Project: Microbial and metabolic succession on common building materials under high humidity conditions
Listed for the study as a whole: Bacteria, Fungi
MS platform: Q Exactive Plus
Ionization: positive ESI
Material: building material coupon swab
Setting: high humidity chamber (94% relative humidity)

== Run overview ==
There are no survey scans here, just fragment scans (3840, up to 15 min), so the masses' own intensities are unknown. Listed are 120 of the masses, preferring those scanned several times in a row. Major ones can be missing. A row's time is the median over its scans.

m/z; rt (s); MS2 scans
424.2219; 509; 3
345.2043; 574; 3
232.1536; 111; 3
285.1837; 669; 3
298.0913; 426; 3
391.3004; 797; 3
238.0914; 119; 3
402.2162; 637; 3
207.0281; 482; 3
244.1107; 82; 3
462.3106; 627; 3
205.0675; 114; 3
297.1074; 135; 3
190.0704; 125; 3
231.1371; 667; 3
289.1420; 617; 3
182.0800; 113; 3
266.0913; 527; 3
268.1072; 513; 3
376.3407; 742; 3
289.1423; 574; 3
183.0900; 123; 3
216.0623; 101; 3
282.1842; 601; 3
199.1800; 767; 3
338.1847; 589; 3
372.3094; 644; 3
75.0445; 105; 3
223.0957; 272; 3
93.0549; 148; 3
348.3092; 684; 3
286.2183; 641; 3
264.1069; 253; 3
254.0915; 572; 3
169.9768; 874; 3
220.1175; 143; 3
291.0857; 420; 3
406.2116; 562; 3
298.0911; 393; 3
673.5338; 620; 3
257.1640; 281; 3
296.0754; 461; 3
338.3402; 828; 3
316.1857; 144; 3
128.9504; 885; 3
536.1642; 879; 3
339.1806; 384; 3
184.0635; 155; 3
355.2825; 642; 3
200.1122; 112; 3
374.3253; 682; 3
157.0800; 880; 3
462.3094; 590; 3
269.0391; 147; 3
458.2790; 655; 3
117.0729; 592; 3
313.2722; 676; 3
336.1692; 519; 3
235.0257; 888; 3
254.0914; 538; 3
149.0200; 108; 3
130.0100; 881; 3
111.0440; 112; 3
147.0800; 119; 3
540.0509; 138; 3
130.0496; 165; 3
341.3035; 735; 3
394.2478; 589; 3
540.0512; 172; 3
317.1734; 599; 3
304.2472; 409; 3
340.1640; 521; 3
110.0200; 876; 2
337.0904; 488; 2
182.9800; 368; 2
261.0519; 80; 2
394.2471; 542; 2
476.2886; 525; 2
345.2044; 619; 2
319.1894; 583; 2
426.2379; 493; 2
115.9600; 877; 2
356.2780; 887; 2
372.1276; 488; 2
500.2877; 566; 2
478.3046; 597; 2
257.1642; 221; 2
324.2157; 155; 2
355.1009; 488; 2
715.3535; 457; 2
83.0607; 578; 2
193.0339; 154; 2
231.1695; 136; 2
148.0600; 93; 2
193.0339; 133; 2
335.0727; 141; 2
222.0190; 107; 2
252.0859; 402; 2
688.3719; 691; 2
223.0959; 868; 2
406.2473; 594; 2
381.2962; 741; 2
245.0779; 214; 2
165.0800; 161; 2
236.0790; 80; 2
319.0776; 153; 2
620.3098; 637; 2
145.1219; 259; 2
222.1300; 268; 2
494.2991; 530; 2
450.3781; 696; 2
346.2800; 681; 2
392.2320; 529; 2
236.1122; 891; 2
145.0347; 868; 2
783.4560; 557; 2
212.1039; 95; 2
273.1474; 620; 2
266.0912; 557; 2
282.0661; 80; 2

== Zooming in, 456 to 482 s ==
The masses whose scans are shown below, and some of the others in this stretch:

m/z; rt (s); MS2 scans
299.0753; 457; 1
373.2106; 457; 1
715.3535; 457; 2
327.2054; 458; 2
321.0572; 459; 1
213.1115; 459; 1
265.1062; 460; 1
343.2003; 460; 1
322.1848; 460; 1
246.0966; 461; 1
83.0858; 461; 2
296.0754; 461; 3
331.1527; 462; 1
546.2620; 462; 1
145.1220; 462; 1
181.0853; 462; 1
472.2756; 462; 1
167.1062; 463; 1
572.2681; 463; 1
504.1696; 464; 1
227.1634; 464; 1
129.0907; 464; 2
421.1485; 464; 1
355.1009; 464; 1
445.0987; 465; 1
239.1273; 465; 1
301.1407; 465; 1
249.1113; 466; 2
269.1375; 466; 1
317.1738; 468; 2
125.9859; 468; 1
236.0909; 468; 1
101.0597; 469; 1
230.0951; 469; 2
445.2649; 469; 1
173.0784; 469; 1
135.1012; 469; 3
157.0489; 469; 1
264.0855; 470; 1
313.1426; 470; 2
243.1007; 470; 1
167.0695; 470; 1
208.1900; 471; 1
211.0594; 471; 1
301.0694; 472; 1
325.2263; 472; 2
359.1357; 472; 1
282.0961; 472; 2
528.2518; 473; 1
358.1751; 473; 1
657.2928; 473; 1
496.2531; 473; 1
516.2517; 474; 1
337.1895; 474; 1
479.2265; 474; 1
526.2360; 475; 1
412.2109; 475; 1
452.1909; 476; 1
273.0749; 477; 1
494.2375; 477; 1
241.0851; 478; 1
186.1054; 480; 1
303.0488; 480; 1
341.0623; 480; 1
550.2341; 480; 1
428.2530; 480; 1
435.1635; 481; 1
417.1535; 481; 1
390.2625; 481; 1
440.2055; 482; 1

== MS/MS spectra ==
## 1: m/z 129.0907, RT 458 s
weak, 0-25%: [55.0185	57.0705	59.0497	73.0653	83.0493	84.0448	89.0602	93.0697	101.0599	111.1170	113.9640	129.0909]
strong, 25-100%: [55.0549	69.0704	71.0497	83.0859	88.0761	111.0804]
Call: Likely formula C7H12O2 ([M+H]+, ion C7H13O2+). (p = 0.92).
Peak formulas, by exact mass: m/z 129.0909 C7H13O2+ (precursor); m/z 111.0804 C7H11O+ (H2O lost); m/z 101.0599 C5H9O2+ (C2H4 lost); m/z 93.0697 C7H9+ (2 H2O lost); m/z 83.0859 C6H11+ (CH2O2 lost); m/z 83.0493 C5H7O+ (C2H6O lost); m/z 73.0653 C4H9O+ (C3H4O lost); m/z 71.0497 C4H7O+ (C3H6O lost); m/z 69.0704 C5H9+ (C2H4O2 lost); m/z 59.0497 C3H7O+ (C4H6O lost); m/z 57.0705 C4H9+ (C3H4O2 lost); m/z 55.0549 C4H7+ (C3H6O2 lost); m/z 55.0185 C3H3O+ (C4H10O lost)

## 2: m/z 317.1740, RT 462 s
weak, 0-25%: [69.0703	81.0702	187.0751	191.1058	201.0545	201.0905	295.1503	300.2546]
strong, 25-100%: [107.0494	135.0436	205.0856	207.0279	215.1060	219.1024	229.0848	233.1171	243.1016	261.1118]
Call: Likely formula C19H24O4 ([M+H]+, ion C19H25O4+). (p = 0.80).
Peak formulas, by exact mass: m/z 261.1118 C15H17O4+ (C4H8 lost); m/z 243.1016 C15H15O3+ (C4H10O lost); m/z 233.1171 C14H17O3+ (C5H8O lost); m/z 229.0848 C14H13O3+ (C5H12O lost); m/z 219.1024 C13H15O3+ (C6H10O lost); m/z 215.1060 C14H15O2+; m/z 205.0856 C12H13O3+; m/z 201.0905 C13H13O2+; m/z 201.0545 C12H9O3+; m/z 191.1058 C12H15O2+; m/z 187.0751 C12H11O2+; m/z 135.0436 C8H7O2+; m/z 107.0494 C7H7O+; m/z 81.0702 C6H9+; m/z 69.0703 C5H9+
Possible structures for C19H24O4 [M+H]+ (probability): chaetopyranin, CC(C)=CCc1cc2c(c(C=O)c1O)CCC(C=CC(C)O)O2, p=0.08; Asperanin A, CC=CC(O)C1CCc2c(cc(CC=C(C)C)c(O)c2C=O)O1, p=0.03; other, p=0.89

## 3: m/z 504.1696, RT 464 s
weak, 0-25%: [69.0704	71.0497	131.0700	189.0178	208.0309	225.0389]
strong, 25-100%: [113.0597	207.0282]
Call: Ion C21H30NO13+; neutral C21H26O13, RDBE 9; structure open.
Peak formulas, by exact mass: m/z 225.0389 C10H9O6+; m/z 207.0282 C10H7O5+; m/z 131.0700 C6H11O3+; m/z 113.0597 C6H9O2+; m/z 71.0497 C4H7O+; m/z 69.0704 C5H9+

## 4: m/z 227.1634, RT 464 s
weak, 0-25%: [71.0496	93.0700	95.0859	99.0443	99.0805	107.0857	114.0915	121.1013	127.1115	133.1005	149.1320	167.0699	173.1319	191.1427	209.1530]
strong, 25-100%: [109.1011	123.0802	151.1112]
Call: Likely formula C13H22O3 ([M+H]+, ion C13H23O3+). (p = 0.88).
Peak formulas, by exact mass: m/z 209.1530 C13H21O2+ (H2O lost); m/z 191.1427 C13H19O+ (2 H2O lost); m/z 173.1319 C13H17+ (3 H2O lost); m/z 151.1112 C10H15O+ (C3H8O2 lost); m/z 149.1320 C11H17+ (C2H6O3 lost); m/z 133.1005 C10H13+; m/z 127.1115 C8H15O+; m/z 123.0802 C8H11O+; m/z 121.1013 C9H13+; m/z 109.1011 C8H13+; m/z 107.0857 C8H11+; m/z 99.0805 C6H11O+; m/z 99.0443 C5H7O2+; m/z 95.0859 C7H11+; m/z 93.0700 C7H9+; m/z 71.0496 C4H7O+
Possible structures for C13H22O3 [M+H]+ (probability): 6,6-dimethyl-2,5,10-undecanetrione, CC(=O)CCCC(C)(C)C(=O)CCC(C)=O, p=0.19; other, p=0.81

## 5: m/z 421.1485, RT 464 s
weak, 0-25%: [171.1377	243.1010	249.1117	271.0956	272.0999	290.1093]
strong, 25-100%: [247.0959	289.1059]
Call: Likely formula C21H24O9 ([M+H]+, ion C21H25O9+). (p = 0.92).
Peak formulas, by exact mass: m/z 289.1059 C16H17O5+; m/z 271.0956 C16H15O4+; m/z 247.0959 C14H15O4+

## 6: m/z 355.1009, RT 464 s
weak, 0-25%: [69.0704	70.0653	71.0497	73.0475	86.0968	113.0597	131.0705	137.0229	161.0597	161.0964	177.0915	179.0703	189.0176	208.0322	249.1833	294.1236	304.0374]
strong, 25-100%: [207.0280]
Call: Likely formula C16H18O9 ([M+H]+, ion C16H19O9+). (p = 0.96).
Peak formulas, by exact mass: m/z 207.0280 C10H7O5+; m/z 137.0229 C7H5O3+; m/z 131.0705 C6H11O3+; m/z 113.0597 C6H9O2+; m/z 69.0704 C5H9+

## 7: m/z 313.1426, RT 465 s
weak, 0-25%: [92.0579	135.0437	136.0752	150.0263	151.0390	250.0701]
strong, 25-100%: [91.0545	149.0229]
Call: [M+H]+ of C19H20O4: Benzyl butyl phthalate, CCCCOC(=O)c1ccccc1C(=O)OCc1ccccc1, or an isomer much like it. (p = 0.95).
Peak formulas, by exact mass: m/z 149.0229 C8H5O3+; m/z 91.0545 C7H7+
Possible structures for C19H20O4 [M+H]+ (probability): Benzyl butyl phthalate, CCCCOC(=O)c1ccccc1C(=O)OCc1ccccc1, p=0.47; other, p=0.53

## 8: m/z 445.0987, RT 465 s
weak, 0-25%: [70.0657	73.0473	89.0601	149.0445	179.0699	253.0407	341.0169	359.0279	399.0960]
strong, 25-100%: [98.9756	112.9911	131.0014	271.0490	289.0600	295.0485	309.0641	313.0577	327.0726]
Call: Neutral losses: CH2O2 to 399.0960, C5H8O4 to 313.0577. Small ions: 89.0601 C4H9O2+, 70.0657 C4H8N+.

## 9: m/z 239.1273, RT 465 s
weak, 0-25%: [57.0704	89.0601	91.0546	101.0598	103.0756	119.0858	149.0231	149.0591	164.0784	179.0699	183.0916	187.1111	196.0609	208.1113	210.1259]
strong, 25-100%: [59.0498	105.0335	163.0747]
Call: Likely formula C13H18O4 ([M+H]+, ion C13H19O4+). (p = 0.98).
Peak formulas, by exact mass: m/z 163.0747 C10H11O2+ (C3H8O2 lost); m/z 149.0591 C9H9O2+ (C4H10O2 lost); m/z 119.0858 C9H11+; m/z 105.0335 C7H5O+; m/z 103.0756 C5H11O2+; m/z 91.0546 C7H7+; m/z 59.0498 C3H7O+
Possible structures for C13H18O4 [M+H]+ (probability): 2-[2-(2-methoxyethoxy)ethoxy]-1-phenylethanone, COCCOCCOCC(=O)c1ccccc1, p=0.14; 1-(2-hydroxypropoxy)propan-2-yl benzoate, CC(O)COCC(C)OC(=O)c1ccccc1, p=0.09; other, p=0.77

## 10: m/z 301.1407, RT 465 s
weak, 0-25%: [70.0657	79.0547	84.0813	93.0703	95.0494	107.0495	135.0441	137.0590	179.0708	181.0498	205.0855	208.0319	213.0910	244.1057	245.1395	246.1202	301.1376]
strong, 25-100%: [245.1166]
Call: Ion formula probably C16H22NaO4+. (p = 0.57).
Peak formulas, by exact mass: m/z 301.1376 C16H22NaO4+ (precursor); m/z 245.1166 C15H17O3+; m/z 205.0855 C12H13O3+ (C4H9NaO lost); m/z 181.0498 C9H9O4+; m/z 179.0708 C10H11O3+; m/z 135.0441 C8H7O2+; m/z 107.0495 C7H7O+; m/z 79.0547 C6H7+

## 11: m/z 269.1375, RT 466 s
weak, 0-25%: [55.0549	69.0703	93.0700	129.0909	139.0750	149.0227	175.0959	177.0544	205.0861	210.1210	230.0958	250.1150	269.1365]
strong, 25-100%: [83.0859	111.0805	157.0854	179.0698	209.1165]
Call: Likely formula C14H20O5 ([M+H]+, ion C14H21O5+). (p = 0.84).
Peak formulas, by exact mass: m/z 269.1365 C14H21O5+ (precursor); m/z 209.1165 C12H17O3+ (C2H4O2 lost); m/z 205.0861 C12H13O3+; m/z 179.0698 C10H11O3+ (C4H10O2 lost); m/z 175.0959 C8H15O4+ (C6H6O lost); m/z 157.0854 C8H13O3+; m/z 139.0750 C8H11O2+; m/z 129.0909 C7H13O2+; m/z 111.0805 C7H11O+; m/z 93.0700 C7H9+; m/z 83.0859 C6H11+; m/z 69.0703 C5H9+; m/z 55.0549 C4H7+

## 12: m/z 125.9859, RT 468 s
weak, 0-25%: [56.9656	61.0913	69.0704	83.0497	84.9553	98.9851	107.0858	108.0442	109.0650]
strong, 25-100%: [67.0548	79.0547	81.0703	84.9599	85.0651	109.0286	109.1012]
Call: No confident match or formula.

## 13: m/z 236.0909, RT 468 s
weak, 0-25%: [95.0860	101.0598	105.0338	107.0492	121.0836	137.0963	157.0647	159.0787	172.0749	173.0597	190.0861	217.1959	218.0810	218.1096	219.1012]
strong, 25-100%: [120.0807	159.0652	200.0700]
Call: Composition C12H14NO4+; not identified further. (p = 0.99).
Peak formulas, by exact mass: m/z 218.0810 C12H12NO3+ (H2O lost); m/z 200.0700 C12H10NO2+ (2 H2O lost); m/z 190.0861 C11H12NO2+ (CH2O2 lost); m/z 173.0597 C11H9O2+ (CH5NO2 lost); m/z 172.0749 C11H10NO+ (CH2O2 + H2O lost); m/z 159.0652 C7H11O4+ (C5H3N lost); m/z 157.0647 C11H9O+ (CH5NO3 lost); m/z 137.0963 C9H13O+ (C3HNO3 lost); m/z 120.0807 C8H10N+; m/z 107.0492 C7H7O+; m/z 105.0338 C7H5O+; m/z 101.0598 C5H9O2+; m/z 95.0860 C7H11+

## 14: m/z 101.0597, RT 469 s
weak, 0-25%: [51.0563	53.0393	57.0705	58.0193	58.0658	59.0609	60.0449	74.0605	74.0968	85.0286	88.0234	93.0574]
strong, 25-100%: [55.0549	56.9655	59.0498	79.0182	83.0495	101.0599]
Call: Composition C5H9O2+; not identified further. Possibly formed in the source. (p = 1.00).
Peak formulas, by exact mass: m/z 101.0599 C5H9O2+ (precursor); m/z 85.0286 C4H5O2+ (CH4 lost); m/z 83.0495 C5H7O+ (H2O lost); m/z 59.0498 C3H7O+ (C2H2O lost); m/z 57.0705 C4H9+ (CO2 lost); m/z 55.0549 C4H7+ (CH2O2 lost); m/z 53.0393 C4H5+ (CH4O2 lost)

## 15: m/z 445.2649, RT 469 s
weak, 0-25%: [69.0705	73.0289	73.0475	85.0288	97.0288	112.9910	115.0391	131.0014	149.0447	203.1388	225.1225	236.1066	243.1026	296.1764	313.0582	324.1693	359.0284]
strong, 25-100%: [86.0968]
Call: Small ions: 86.0968 C5H12N+, 85.0288 C4H5O2+. Possible markers: 86.0968 (leucine or isoleucine immonium).

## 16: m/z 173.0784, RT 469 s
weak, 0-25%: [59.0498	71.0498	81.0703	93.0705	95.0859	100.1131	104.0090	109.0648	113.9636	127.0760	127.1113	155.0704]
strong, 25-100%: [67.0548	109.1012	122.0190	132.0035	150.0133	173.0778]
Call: Ion formula probably C6H14NaO4+. The call may need more than this one scan. Much of the strong signal is not assigned to this ion.

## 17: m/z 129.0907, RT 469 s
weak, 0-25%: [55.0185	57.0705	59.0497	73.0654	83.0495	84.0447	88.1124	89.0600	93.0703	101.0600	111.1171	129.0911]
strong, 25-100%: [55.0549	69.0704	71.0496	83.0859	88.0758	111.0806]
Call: Likely formula C7H12O2 ([M+H]+, ion C7H13O2+). (p = 0.92).
Peak formulas, by exact mass: m/z 129.0911 C7H13O2+ (precursor); m/z 111.0806 C7H11O+ (H2O lost); m/z 101.0600 C5H9O2+ (C2H4 lost); m/z 93.0703 C7H9+ (2 H2O lost); m/z 83.0859 C6H11+ (CH2O2 lost); m/z 83.0495 C5H7O+ (C2H6O lost); m/z 73.0654 C4H9O+ (C3H4O lost); m/z 71.0496 C4H7O+ (C3H6O lost); m/z 69.0704 C5H9+ (C2H4O2 lost); m/z 59.0497 C3H7O+ (C4H6O lost); m/z 57.0705 C4H9+ (C3H4O2 lost); m/z 55.0549 C4H7+ (C3H6O2 lost); m/z 55.0185 C3H3O+ (C4H10O lost)

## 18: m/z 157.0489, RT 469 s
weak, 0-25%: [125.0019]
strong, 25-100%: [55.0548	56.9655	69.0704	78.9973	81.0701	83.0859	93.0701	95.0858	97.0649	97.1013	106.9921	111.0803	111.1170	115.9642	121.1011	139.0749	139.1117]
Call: Ion formula probably C7H9O4+. This scan alone may not settle the call. Much of the strong signal is not assigned to this ion.

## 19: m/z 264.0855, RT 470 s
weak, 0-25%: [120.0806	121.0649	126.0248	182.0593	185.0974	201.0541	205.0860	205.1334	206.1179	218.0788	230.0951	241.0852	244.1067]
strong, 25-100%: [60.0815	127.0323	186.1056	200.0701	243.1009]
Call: Composition C13H14NO5+; not identified further. This ion alone may not settle the call. Much of the strong signal is not assigned to this ion.

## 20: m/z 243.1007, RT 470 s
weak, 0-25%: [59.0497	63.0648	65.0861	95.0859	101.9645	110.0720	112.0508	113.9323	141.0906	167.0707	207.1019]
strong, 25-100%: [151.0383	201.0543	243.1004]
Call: Composition C15H15O3+; not identified further. (p = 0.97).
Peak formulas, by exact mass: m/z 243.1004 C15H15O3+ (precursor); m/z 201.0543 C12H9O3+ (C3H6 lost); m/z 167.0707 C9H11O3+ (C6H4 lost); m/z 151.0383 C8H7O3+ (C7H8 lost); m/z 95.0859 C7H11+; m/z 59.0497 C3H7O+

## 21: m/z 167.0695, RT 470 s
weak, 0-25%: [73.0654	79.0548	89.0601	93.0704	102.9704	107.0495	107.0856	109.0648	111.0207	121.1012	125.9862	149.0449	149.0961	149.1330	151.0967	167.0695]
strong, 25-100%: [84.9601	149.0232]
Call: Likely formula C9H10O3 ([M+H]+, ion C9H11O3+). Much of the strong signal is not assigned to this ion.

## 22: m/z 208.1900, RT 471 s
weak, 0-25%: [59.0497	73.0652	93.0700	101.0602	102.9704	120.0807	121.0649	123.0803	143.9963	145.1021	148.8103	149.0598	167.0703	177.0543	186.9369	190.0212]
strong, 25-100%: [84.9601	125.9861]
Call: Ion formula probably C10H26NO3+. This scan alone may not settle the call. Much of the strong signal is not assigned to this ion.

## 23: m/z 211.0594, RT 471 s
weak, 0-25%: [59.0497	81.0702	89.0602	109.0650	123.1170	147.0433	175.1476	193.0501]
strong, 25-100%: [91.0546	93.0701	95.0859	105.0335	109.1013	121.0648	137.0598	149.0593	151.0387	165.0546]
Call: Likely formula C10H10O5 ([M+H]+, ion C10H11O5+). (p = 0.96).
Peak formulas, by exact mass: m/z 193.0501 C10H9O4+ (H2O lost); m/z 165.0546 C9H9O3+ (CH2O2 lost); m/z 151.0387 C8H7O3+ (C2H4O2 lost); m/z 149.0593 C9H9O2+ (CH2O3 lost); m/z 147.0433 C9H7O2+ (CH2O2 + H2O lost); m/z 137.0598 C8H9O2+ (C2H2O3 lost); m/z 121.0648 C8H9O+ (C2H2O4 lost); m/z 109.0650 C7H9O+; m/z 105.0335 C7H5O+; m/z 95.0859 C7H11+; m/z 93.0701 C7H9+; m/z 91.0546 C7H7+; m/z 81.0702 C6H9+; m/z 59.0497 C3H7O+

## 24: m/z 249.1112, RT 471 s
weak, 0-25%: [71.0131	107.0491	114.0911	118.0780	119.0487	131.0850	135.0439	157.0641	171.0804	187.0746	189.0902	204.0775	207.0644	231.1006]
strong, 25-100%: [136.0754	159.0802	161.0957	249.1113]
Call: Composition C14H17O4+; not identified further. (p = 1.00).
Peak formulas, by exact mass: m/z 249.1113 C14H17O4+ (precursor); m/z 231.1006 C14H15O3+ (H2O lost); m/z 207.0644 C11H11O4+ (C3H6 lost); m/z 204.0775 C12H12O3+•; m/z 189.0902 C12H13O2+ (C2H4O2 lost); m/z 187.0746 C12H11O2+ (C2H6O2 lost); m/z 171.0804 C12H11O+ (C2H6O3 lost); m/z 161.0957 C11H13O+ (C3H4O3 lost); m/z 159.0802 C11H11O+ (C3H6O3 lost); m/z 157.0641 C11H9O+ (C3H8O3 lost); m/z 135.0439 C8H7O2+; m/z 131.0850 C10H11+; m/z 119.0487 C8H7O+; m/z 118.0780 C9H10+•; m/z 107.0491 C7H7O+; m/z 71.0131 C3H3O2+

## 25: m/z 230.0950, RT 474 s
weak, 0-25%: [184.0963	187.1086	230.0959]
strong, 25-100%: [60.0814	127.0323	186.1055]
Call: Composition C9H16N3O2S+; not identified further. (p = 1.00). Likely class: Carboxylic acids and derivatives.
Peak formulas, by exact mass: m/z 230.0959 C9H16N3O2S+ (precursor); m/z 186.1055 C8H16N3S+ (CO2 lost); m/z 127.0323 C5H7N2S+; m/z 60.0814 C3H10N+

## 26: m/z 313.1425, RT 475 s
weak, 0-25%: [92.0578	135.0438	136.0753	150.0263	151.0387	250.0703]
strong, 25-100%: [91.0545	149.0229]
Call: [M+H]+ of C19H20O4: Benzyl butyl phthalate, CCCCOC(=O)c1ccccc1C(=O)OCc1ccccc1, or an isomer much like it. (p = 0.95). Likely class: Benzene and substituted derivatives.
Peak formulas, by exact mass: m/z 149.0229 C8H5O3+; m/z 91.0545 C7H7+
Possible structures for C19H20O4 [M+H]+ (probability): Benzyl butyl phthalate, CCCCOC(=O)c1ccccc1C(=O)OCc1ccccc1, p=0.47; other, p=0.53

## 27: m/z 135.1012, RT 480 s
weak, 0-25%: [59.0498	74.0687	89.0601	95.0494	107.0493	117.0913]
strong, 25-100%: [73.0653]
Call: [M+H]+ of C6H14O3, probably 2-(2-Ethoxyethoxy)ethanol, CCOCCOCCO. (p = 0.80). Likely class: Organooxygen compounds.
Peak formulas, by exact mass: m/z 89.0601 C4H9O2+ (C2H6O lost); m/z 73.0653 C4H9O+ (C2H6O2 lost); m/z 59.0498 C3H7O+ (C3H8O2 lost)
Possible structures for C6H14O3 [M+H]+ (probability): 2-(2-Ethoxyethoxy)ethanol, CCOCCOCCO, p=0.80; other, p=0.20

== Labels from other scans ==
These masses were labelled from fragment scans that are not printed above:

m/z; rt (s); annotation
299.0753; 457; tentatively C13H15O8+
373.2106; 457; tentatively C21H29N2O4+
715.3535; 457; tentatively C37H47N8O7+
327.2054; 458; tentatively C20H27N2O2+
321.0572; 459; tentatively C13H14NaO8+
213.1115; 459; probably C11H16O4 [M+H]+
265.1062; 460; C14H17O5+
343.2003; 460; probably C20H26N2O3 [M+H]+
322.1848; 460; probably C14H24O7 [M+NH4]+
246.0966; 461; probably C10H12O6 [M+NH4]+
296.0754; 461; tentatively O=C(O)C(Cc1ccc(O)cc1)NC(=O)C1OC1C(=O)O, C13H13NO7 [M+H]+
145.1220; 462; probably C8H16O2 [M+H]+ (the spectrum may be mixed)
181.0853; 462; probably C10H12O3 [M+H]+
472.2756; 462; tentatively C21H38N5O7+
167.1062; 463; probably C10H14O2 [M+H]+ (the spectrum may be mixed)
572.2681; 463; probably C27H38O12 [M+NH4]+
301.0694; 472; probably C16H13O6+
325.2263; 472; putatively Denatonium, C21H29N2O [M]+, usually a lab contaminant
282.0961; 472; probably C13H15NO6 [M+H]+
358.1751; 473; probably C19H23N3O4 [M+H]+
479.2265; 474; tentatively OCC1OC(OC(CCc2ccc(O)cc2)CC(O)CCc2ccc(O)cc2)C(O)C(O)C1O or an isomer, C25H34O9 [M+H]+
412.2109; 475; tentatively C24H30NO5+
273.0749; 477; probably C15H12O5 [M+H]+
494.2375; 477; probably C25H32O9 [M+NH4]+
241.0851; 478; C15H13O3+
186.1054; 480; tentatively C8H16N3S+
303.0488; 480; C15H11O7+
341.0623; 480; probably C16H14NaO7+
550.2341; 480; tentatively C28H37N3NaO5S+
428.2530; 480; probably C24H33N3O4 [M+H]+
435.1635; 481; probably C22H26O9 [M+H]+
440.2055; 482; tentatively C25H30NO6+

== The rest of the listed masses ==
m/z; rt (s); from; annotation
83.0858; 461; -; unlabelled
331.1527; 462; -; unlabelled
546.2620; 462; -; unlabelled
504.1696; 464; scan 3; C21H30NO13+
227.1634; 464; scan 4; probably C13H22O3 [M+H]+
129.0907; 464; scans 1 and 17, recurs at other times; probably C7H12O2 [M+H]+ (perhaps background, or a peak's tail)
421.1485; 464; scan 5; probably C21H24O9 [M+H]+
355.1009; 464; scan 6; probably C16H18O9 [M+H]+
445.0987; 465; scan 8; unlabelled
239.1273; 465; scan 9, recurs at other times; probably C13H18O4 [M+H]+ (perhaps background, or a peak's tail)
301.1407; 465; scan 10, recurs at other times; tentatively C16H22NaO4+ (perhaps background, or a peak's tail)
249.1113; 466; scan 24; C14H17O4+
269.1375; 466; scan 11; probably C14H20O5 [M+H]+
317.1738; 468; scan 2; probably C19H24O4 [M+H]+
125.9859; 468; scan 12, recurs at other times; unlabelled (perhaps background, or a peak's tail)
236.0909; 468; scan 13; C12H14NO4+
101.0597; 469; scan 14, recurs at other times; C5H9O2+ (perhaps background, or a peak's tail)
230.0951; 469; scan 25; C9H16N3O2S+
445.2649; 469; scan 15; unlabelled
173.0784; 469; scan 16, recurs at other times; tentatively C6H14NaO4+ (the spectrum may be mixed) (perhaps background, or a peak's tail)
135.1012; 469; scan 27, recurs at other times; likely 2-(2-Ethoxyethoxy)ethanol, C6H14O3 [M+H]+, usually a lab contaminant (perhaps background, or a peak's tail)
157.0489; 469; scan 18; tentatively C7H9O4+ (the spectrum may be mixed)
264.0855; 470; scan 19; probably C13H14NO5+ (the spectrum may be mixed)
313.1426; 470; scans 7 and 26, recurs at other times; Benzyl butyl phthalate or an isomer, C19H20O4 [M+H]+, usually a lab contaminant (perhaps background, or a peak's tail)
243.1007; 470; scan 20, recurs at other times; C15H15O3+ (perhaps background, or a peak's tail)
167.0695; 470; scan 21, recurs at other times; probably C9H10O3 [M+H]+ (the spectrum may be mixed) (perhaps background, or a peak's tail)
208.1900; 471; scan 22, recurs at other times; tentatively C10H26NO3+ (the spectrum may be mixed) (perhaps background, or a peak's tail)
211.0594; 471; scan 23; probably C10H10O5 [M+H]+
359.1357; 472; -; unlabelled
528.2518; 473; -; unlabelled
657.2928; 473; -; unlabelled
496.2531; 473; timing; probably [M+NH4]+ of the molecule that gives 479.2265 (C25H34O9)
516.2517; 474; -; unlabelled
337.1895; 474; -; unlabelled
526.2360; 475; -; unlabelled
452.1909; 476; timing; probably [M+NH4]+ of the molecule that gives 435.1635 (C22H26O9)
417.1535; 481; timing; probably [M+H-H2O]+ of the molecule that gives 435.1635 (C22H26O9)
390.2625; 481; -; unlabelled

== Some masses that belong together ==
- At 474 s, 2 masses probably come from one molecule, tentatively OCC1OC(OC(CCc2ccc(O)cc2)CC(O)CCc2ccc(O)cc2)C(O)C(O)C1O or an isomer (C25H34O9): 479.2265 [M+H]+ and 496.2531 [M+NH4]+.
- At 481 s, 3 masses probably come from one molecule, C22H26O9: 435.1635 [M+H]+, 452.1909 [M+NH4]+ and 417.1535 [M+H-H2O]+.